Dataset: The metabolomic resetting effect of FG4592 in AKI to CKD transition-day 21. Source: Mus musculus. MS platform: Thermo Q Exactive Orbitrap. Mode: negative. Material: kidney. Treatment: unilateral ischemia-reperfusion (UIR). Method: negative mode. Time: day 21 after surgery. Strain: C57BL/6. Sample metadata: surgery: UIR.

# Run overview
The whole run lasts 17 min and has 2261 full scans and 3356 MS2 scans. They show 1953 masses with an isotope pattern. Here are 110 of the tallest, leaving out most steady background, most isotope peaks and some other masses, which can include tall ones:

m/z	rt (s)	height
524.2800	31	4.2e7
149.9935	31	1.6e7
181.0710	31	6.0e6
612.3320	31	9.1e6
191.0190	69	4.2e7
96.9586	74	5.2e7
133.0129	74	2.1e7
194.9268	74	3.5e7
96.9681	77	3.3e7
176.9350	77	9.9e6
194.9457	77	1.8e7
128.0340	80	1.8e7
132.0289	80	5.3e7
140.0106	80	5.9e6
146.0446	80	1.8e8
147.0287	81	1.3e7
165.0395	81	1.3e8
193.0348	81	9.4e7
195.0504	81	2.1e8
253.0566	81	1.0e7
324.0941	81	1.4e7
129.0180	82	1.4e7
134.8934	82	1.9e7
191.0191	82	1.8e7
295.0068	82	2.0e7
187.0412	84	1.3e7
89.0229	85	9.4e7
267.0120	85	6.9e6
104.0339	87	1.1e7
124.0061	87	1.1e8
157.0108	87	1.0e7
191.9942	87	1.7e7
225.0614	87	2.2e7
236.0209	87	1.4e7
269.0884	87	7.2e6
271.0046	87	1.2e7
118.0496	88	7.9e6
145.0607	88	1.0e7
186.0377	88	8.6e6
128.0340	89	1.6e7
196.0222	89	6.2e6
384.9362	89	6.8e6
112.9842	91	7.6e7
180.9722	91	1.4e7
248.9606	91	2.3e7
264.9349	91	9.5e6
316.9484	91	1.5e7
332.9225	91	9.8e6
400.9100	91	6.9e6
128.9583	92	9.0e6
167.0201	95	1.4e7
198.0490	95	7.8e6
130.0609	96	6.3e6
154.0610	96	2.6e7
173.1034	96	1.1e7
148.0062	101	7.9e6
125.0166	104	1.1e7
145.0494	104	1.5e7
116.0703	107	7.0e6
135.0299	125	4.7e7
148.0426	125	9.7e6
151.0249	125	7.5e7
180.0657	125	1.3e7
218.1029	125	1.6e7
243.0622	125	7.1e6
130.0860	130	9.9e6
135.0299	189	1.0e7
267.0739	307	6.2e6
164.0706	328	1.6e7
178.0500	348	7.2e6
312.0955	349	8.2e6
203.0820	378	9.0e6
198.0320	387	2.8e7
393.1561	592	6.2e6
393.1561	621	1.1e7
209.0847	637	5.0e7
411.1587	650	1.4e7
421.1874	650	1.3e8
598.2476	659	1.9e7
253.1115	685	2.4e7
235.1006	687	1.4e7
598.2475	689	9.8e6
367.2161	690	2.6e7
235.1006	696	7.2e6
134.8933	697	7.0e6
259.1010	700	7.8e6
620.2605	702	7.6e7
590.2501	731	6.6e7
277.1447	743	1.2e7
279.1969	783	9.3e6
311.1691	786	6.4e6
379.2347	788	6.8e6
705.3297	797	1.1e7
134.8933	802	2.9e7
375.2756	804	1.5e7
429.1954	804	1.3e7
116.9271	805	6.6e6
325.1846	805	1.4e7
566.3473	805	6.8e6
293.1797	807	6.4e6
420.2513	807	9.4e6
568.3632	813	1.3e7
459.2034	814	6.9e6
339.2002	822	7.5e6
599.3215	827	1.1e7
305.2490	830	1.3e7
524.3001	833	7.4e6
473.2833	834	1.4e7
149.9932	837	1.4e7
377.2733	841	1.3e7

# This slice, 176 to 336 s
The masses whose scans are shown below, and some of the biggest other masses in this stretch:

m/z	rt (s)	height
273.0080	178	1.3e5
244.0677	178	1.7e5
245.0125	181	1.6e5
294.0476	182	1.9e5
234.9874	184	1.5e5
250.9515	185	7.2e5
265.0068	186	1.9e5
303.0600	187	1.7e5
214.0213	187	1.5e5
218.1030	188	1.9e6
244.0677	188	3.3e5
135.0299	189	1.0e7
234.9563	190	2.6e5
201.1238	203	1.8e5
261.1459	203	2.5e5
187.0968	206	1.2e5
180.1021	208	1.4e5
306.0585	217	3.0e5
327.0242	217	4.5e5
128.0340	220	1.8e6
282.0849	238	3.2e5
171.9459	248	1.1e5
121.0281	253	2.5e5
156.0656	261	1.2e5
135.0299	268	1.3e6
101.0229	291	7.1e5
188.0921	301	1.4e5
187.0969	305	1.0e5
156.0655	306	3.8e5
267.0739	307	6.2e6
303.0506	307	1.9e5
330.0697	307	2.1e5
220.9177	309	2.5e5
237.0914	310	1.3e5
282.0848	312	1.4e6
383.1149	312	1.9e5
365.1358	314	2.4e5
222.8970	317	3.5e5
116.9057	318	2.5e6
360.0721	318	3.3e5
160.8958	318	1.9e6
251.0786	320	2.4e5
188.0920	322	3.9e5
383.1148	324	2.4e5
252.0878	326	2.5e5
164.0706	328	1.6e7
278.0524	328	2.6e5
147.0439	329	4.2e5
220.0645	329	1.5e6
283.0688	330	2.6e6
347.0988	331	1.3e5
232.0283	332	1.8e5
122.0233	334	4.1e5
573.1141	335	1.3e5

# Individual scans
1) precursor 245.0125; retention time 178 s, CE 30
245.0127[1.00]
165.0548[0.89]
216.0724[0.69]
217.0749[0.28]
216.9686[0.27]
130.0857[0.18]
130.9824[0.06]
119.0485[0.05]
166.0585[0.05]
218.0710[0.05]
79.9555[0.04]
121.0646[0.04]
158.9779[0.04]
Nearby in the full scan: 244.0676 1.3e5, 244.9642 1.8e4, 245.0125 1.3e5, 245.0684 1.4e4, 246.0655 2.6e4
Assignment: Ion C9H9O6S-, likely [M-H]- of C9H10O6S; structure open.

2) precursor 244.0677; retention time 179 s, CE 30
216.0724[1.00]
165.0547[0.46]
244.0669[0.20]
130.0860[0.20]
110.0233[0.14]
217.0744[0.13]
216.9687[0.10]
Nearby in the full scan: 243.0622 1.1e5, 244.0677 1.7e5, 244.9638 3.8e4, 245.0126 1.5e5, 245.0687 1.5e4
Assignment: Level 4: C7H11N5O5 | [M-H]-.
Assigned peaks: m/z 110.0233 C5H4NO2-; m/z 216.0724 C6H10N5O4- loss of CO; m/z 244.0669 C7H10N5O5- (precursor)

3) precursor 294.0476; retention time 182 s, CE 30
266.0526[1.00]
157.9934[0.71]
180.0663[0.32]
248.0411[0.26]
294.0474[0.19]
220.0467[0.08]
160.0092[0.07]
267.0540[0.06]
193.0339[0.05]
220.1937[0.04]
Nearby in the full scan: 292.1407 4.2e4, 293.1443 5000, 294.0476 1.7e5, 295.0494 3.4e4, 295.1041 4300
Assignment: Neutral losses: CO to 266.0526, CH2O2 to 248.0411. No formula scored well. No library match.

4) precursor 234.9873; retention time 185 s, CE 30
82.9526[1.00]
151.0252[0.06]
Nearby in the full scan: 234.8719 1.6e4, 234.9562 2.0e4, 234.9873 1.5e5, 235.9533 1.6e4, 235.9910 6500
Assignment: Likely inorganic or metal-containing ion. Confidence 0.80.

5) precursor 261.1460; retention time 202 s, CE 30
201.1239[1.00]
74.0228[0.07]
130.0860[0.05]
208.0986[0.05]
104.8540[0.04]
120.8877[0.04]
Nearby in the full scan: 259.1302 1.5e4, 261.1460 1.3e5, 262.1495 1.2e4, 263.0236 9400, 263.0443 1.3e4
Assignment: Neutral losses: C2H4O2 to 201.1239. Low-mass fragments fit 74.0228 C2H4NO2-. No formula scored well. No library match.

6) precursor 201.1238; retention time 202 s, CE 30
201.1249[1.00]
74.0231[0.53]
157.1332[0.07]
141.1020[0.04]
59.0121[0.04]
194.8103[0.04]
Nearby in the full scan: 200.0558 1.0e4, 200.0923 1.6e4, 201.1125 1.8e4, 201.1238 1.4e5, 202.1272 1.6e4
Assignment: Ion C9H17N2O3-, likely [M-H]- of C9H18N2O3; structure open. Confidence 0.73. Class: Carboxylic acids and derivatives.
Assigned peaks: m/z 59.0121 C2H3O2-; m/z 74.0231 C2H4NO2-; m/z 141.1020 C7H13N2O- loss of C2H4O2; m/z 157.1332 C8H17N2O- loss of CO2; m/z 201.1249 C9H17N2O3- (precursor)

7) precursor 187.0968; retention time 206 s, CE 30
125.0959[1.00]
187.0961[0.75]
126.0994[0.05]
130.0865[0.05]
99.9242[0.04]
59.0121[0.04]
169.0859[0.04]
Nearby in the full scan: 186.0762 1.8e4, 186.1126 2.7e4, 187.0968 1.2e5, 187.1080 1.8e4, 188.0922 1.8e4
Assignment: Ion C9H15O4-, likely [M-H]- of C9H16O4; structure open. Confidence 0.99. Class: Fatty Acyls.
Assigned peaks: m/z 59.0121 C2H3O2-; m/z 125.0959 C8H13O- loss of CH2O3; m/z 169.0859 C9H13O3- loss of H2O; m/z 187.0961 C9H15O4- (precursor)
Ranked candidates for C9H16O4 [M-H]-: Azelaic acid, O=C(O)CCCCCCCC(=O)O (0.36); not listed (0.64)

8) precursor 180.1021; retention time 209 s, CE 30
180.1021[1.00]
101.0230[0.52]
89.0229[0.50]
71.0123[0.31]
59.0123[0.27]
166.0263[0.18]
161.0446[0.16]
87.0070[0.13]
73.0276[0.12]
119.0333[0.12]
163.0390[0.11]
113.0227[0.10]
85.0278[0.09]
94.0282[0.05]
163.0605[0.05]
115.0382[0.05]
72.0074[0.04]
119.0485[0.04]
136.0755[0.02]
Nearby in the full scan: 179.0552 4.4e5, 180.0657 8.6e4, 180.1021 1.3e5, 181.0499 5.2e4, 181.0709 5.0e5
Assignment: Low-mass fragments fit 73.0276 C3H5O2-, 72.0074 C2H2NO2-, 71.0123 C3H3O2-, 59.0123 C2H3O2-. No formula scored well. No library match. The spectrum may be mixed.

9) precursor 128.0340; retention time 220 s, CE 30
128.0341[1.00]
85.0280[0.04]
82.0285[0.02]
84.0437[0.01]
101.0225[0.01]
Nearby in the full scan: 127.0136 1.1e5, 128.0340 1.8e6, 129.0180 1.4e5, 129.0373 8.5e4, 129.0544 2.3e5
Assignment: The ion is C5H6NO3-. A better scan would help confirm this. Confidence 0.90.
Assigned peaks: m/z 82.0285 C4H4NO- loss of CH2O2; m/z 84.0437 C4H6NO- loss of CO2; m/z 85.0280 C4H5O2- loss of HNCO; m/z 101.0225 C4H5O3- loss of HCN; m/z 128.0341 C5H6NO3- (precursor)

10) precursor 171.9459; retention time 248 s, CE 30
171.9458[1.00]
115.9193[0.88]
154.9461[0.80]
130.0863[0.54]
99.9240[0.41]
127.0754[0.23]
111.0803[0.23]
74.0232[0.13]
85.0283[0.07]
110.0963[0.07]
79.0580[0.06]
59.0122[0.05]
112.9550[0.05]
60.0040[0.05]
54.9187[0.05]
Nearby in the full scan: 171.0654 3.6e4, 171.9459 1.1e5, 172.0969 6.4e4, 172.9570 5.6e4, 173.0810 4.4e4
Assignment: No formula scored well. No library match.

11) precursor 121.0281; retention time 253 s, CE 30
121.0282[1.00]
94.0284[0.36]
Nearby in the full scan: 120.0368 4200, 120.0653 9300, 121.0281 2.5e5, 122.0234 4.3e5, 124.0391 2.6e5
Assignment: Best ion formula, uncertain: C7H5O2-. May be an in-source fragment.

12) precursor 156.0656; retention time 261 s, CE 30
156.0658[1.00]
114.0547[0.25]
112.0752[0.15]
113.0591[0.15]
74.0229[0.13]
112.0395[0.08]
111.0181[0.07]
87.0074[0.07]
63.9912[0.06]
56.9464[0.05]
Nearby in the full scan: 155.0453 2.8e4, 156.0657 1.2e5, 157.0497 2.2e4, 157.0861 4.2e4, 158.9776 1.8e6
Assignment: Best ion formula, uncertain: C7H10NO3-. Confidence 0.67.
Assigned peaks: m/z 74.0229 C2H4NO2- loss of C5H6O; m/z 87.0074 C3H3O3- loss of C4H7N; m/z 112.0395 C5H6NO2- loss of C2H4O; m/z 112.0752 C6H10NO- loss of CO2; m/z 113.0591 C6H9O2- loss of HNCO; m/z 114.0547 C5H8NO2- loss of C2H2O; m/z 156.0658 C7H10NO3- (precursor)
Ranked candidates for C7H11NO3 [M-H]-: CC(C)=CC(=O)NCC(=O)O (0.13); Tiglylglycine, CC=C(C)C(=O)NCC(=O)O (0.08); not listed (0.79)

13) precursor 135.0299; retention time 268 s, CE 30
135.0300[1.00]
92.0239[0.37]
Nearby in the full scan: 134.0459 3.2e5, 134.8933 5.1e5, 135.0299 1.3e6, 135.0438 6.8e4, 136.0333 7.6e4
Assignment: The ion is C5H3N4O-. Confidence 1.00. Class: Imidazopyrimidines.
Assigned peaks: m/z 92.0239 C4H2N3- loss of HNCO; m/z 135.0300 C5H3N4O- (precursor)

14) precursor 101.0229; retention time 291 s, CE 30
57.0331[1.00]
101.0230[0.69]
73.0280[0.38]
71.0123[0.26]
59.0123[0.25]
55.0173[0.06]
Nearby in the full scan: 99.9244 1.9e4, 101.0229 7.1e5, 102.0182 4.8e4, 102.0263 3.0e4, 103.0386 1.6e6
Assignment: The ion is C4H5O3-. Confidence 1.00.
Assigned peaks: m/z 55.0173 C3H3O- loss of CH2O2; m/z 57.0331 C3H5O- loss of CO2; m/z 59.0123 C2H3O2- loss of C2H2O; m/z 71.0123 C3H3O2- loss of CH2O; m/z 73.0280 C3H5O2- loss of CO; m/z 101.0230 C4H5O3- (precursor)

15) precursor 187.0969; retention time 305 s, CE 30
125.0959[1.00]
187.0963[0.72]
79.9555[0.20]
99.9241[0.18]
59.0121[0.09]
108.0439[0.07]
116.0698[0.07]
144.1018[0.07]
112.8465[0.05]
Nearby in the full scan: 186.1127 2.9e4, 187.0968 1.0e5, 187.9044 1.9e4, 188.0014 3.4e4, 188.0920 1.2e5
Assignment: Ion C9H15O4-, likely [M-H]- of C9H16O4; structure open. Confidence 0.98. Class: Fatty Acyls.
Assigned peaks: m/z 59.0121 C2H3O2-; m/z 125.0959 C8H13O- loss of CH2O3; m/z 187.0963 C9H15O4- (precursor)
Ranked candidates for C9H16O4 [M-H]-: Azelaic acid, O=C(O)CCCCCCCC(=O)O (0.27); 3,4-dimethylheptanedioic acid, CC(CCC(=O)O)C(C)CC(=O)O (0.11); 3-ethylheptanedioic acid, CCC(CCCC(=O)O)CC(=O)O (0.09); not listed (0.53)

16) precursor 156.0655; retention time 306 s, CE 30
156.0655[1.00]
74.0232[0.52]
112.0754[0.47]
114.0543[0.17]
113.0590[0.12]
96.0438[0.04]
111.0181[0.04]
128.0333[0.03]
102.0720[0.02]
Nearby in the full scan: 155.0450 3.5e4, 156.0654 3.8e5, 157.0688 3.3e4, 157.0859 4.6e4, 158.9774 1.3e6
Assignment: Best ion formula, uncertain: C7H10NO3-. Confidence 0.67.
Assigned peaks: m/z 74.0232 C2H4NO2- loss of C5H6O; m/z 96.0438 C5H6NO- loss of C2H4O2; m/z 112.0754 C6H10NO- loss of CO2; m/z 113.0590 C6H9O2- loss of HNCO; m/z 114.0543 C5H8NO2- loss of C2H2O; m/z 128.0333 C5H6NO3- loss of C2H4; m/z 156.0655 C7H10NO3- (precursor)
Ranked candidates for C7H11NO3 [M-H]-: CC(C)=CC(=O)NCC(=O)O (0.13); Tiglylglycine, CC=C(C)C(=O)NCC(=O)O (0.08); not listed (0.79)

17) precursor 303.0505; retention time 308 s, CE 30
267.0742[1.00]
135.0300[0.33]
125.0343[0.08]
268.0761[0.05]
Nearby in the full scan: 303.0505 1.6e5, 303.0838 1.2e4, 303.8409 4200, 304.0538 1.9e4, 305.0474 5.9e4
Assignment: Tentatively Inosine, O=c1nc[nH]c2c1ncn2C1OC(CO)C(O)C1O (C10H12N4O5, [M+Cl]-). Confidence 0.60.
Assigned peaks: m/z 125.0343 C5H5N2O2-; m/z 267.0742 C10H11N4O5- loss of HCl
Ranked candidates for C10H12N4O5 [M+Cl]-: Inosine, O=c1nc[nH]c2c1ncn2C1OC(CO)C(O)C1O (0.60); not listed (0.40)

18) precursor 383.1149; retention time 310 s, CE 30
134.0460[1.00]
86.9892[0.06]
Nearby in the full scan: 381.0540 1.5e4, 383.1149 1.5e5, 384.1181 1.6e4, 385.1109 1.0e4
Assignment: [M-H]- of C14H20N6O5S: S-adenosylhomocysteine, Nc1ncnc2c1ncn2C1OC(CSCCC(N)C(=O)O)C(O)C1O. Confidence 0.95. Class: 5'-deoxyribonucleosides.
Assigned peaks: m/z 86.9892 C3H3OS-
Ranked candidates for C14H20N6O5S [M-H]-: S-adenosylhomocysteine, Nc1ncnc2c1ncn2C1OC(CSCCC(N)C(=O)O)C(O)C1O (0.95); not listed (0.05)

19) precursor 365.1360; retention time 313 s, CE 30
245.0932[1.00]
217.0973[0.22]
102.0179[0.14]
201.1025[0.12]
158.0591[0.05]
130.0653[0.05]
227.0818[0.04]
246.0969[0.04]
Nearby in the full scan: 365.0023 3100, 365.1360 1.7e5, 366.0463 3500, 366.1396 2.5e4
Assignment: Ion C17H21N2O7-, likely [M-H]- of C17H22N2O7; structure open. Confidence 0.98.
Assigned peaks: m/z 102.0179 C3H4NO3-; m/z 130.0653 C9H8N-; m/z 158.0591 C10H8NO-; m/z 201.1025 C12H13N2O-; m/z 217.0973 C12H13N2O2-; m/z 227.0818 C13H11N2O2-; m/z 245.0932 C13H13N2O3-
Ranked candidates for C17H22N2O7 [M-H]-: Tryptophan 2-C-mannoside, NC(Cc1c(C2OC(CO)C(O)C(O)C2O)[nH]c2ccccc12)C(=O)O (0.25); O=CC(NC(Cc1c[nH]c2ccccc12)C(=O)O)C(O)C(O)C(O)CO (in silico) (0.06); O=C(NCCc1c[nH]c2ccccc12)C(=O)C(O)C(O)C(O)C(O)CO (in silico) (0.04); not listed (0.65)

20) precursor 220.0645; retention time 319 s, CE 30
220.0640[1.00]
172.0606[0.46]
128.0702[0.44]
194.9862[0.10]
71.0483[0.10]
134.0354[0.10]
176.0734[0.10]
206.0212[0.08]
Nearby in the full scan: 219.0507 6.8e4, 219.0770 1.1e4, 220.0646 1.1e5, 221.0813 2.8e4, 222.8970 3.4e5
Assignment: Ion C8H14NO4S-, likely [M-H]- of C8H15NO4S; structure open. Confidence 0.95. Class: Carboxylic acids and derivatives.
Assigned peaks: m/z 71.0483 C4H7O-; m/z 128.0702 C6H10NO2- loss of C2H4O2S; m/z 172.0606 C7H10NO4- loss of CH4S; m/z 176.0734 C7H14NO2S- loss of CO2; m/z 220.0640 C8H14NO4S- (precursor)
Ranked candidates for C8H15NO4S [M-H]-: N-lactoyl-Methionine, CSCCC(NC(=O)C(C)O)C(=O)O (0.13); 2-(1-carboxyethylamino)-4-methylsulfanylbutanoic acid, CSCCC(NC(C)C(=O)O)C(=O)O (0.10); not listed (0.77)

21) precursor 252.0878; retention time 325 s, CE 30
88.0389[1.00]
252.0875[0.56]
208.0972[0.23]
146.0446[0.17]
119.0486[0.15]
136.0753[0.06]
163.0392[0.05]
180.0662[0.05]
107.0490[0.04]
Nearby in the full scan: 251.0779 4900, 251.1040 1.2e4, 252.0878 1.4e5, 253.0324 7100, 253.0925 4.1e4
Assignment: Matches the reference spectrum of N-Lactoyl-tyrosine (N-Lac-Tyr). Formula C12H15NO5, ion [M-H]-, structure CC(O)C(O)=NC(Cc1ccc(O)cc1)C(=O)O. (Carboxylic acids and derivatives).
Assigned peaks: m/z 88.0389 C3H6NO2-; m/z 107.0490 C7H7O-; m/z 119.0486 C8H7O-; m/z 136.0753 C8H10NO-; m/z 146.0446 C5H8NO4-; m/z 163.0392 C9H7O3- loss of C3H7NO2; m/z 180.0662 C9H10NO3- loss of C3H4O2; m/z 208.0972 C11H14NO3- loss of CO2; m/z 252.0875 C12H14NO5- (precursor)

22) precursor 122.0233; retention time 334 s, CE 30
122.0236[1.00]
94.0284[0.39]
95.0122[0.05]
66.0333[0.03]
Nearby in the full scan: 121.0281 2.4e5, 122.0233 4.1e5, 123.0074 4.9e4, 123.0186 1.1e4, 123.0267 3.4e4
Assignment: Ion C6H4NO2-, likely [M-H]- of C6H5NO2; structure open. Confidence 0.89.
Assigned peaks: m/z 66.0333 C4H4N- loss of C2O2; m/z 94.0284 C5H4NO- loss of CO; m/z 95.0122 C5H3O2- loss of HCN; m/z 122.0236 C6H4NO2- (precursor)

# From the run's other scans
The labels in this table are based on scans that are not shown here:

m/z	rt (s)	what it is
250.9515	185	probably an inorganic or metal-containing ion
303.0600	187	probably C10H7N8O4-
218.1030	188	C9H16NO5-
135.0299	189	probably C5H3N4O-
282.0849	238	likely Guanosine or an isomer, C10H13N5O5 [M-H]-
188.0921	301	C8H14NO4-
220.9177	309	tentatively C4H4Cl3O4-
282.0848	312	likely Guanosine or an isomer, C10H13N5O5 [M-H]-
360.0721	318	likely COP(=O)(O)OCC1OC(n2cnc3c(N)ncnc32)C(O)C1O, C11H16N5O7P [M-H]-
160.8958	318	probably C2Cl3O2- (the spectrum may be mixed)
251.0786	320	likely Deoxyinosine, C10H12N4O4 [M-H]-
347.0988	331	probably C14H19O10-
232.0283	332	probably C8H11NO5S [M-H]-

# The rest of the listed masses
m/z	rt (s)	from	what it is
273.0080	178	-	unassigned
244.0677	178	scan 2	probably C7H11N5O5 [M-H]-
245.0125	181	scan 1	probably C9H10O6S [M-H]-
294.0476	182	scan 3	unassigned
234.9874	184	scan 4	probably an inorganic or metal-containing ion
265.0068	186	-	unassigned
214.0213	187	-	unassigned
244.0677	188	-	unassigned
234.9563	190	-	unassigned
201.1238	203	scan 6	probably C9H18N2O3 [M-H]-
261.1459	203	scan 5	unassigned
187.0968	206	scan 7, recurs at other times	probably C9H16O4 [M-H]- (perhaps background, or a peak's tail)
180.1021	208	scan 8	unassigned
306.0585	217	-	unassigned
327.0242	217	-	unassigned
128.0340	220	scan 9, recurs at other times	probably C5H6NO3- (perhaps background, or a peak's tail)
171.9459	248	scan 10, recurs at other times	unassigned (perhaps background, or a peak's tail)
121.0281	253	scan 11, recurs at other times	tentatively C7H5O2- (perhaps background, or a peak's tail)
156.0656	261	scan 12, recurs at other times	tentatively C7H10NO3- (perhaps background, or a peak's tail)
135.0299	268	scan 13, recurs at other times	C5H3N4O- (perhaps background, or a peak's tail)
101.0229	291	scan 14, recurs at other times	C4H5O3- (perhaps background, or a peak's tail)
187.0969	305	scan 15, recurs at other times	probably C9H16O4 [M-H]- (perhaps background, or a peak's tail)
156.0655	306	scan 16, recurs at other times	tentatively C7H10NO3- (perhaps background, or a peak's tail)
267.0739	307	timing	probably [M-H]- of the molecule that gives 303.0506 (tentatively Inosine)
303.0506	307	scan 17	tentatively Inosine, C10H12N4O5 [M+Cl]-
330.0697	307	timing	probably [M+NO3]- of the molecule that gives 303.0506 (tentatively Inosine)
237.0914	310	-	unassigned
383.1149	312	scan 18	S-adenosylhomocysteine, C14H20N6O5S [M-H]-
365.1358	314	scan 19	probably C17H22N2O7 [M-H]-
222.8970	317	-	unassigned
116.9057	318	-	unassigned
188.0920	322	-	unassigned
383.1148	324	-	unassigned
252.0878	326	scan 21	putatively N-Lactoyl-tyrosine (N-Lac-Tyr), C12H15NO5 [M-H]-
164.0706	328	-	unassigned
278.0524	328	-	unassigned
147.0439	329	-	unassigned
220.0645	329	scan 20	probably C8H15NO4S [M-H]-
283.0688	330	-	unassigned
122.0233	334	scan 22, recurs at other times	probably C6H5NO2 [M-H]- (perhaps background, or a peak's tail)
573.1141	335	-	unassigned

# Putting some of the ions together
- At 307 s, 3 masses probably come from one molecule, tentatively Inosine (C10H12N4O5): 303.0506 [M+Cl]-, 267.0739 [M-H]- and 330.0697 [M+NO3]-.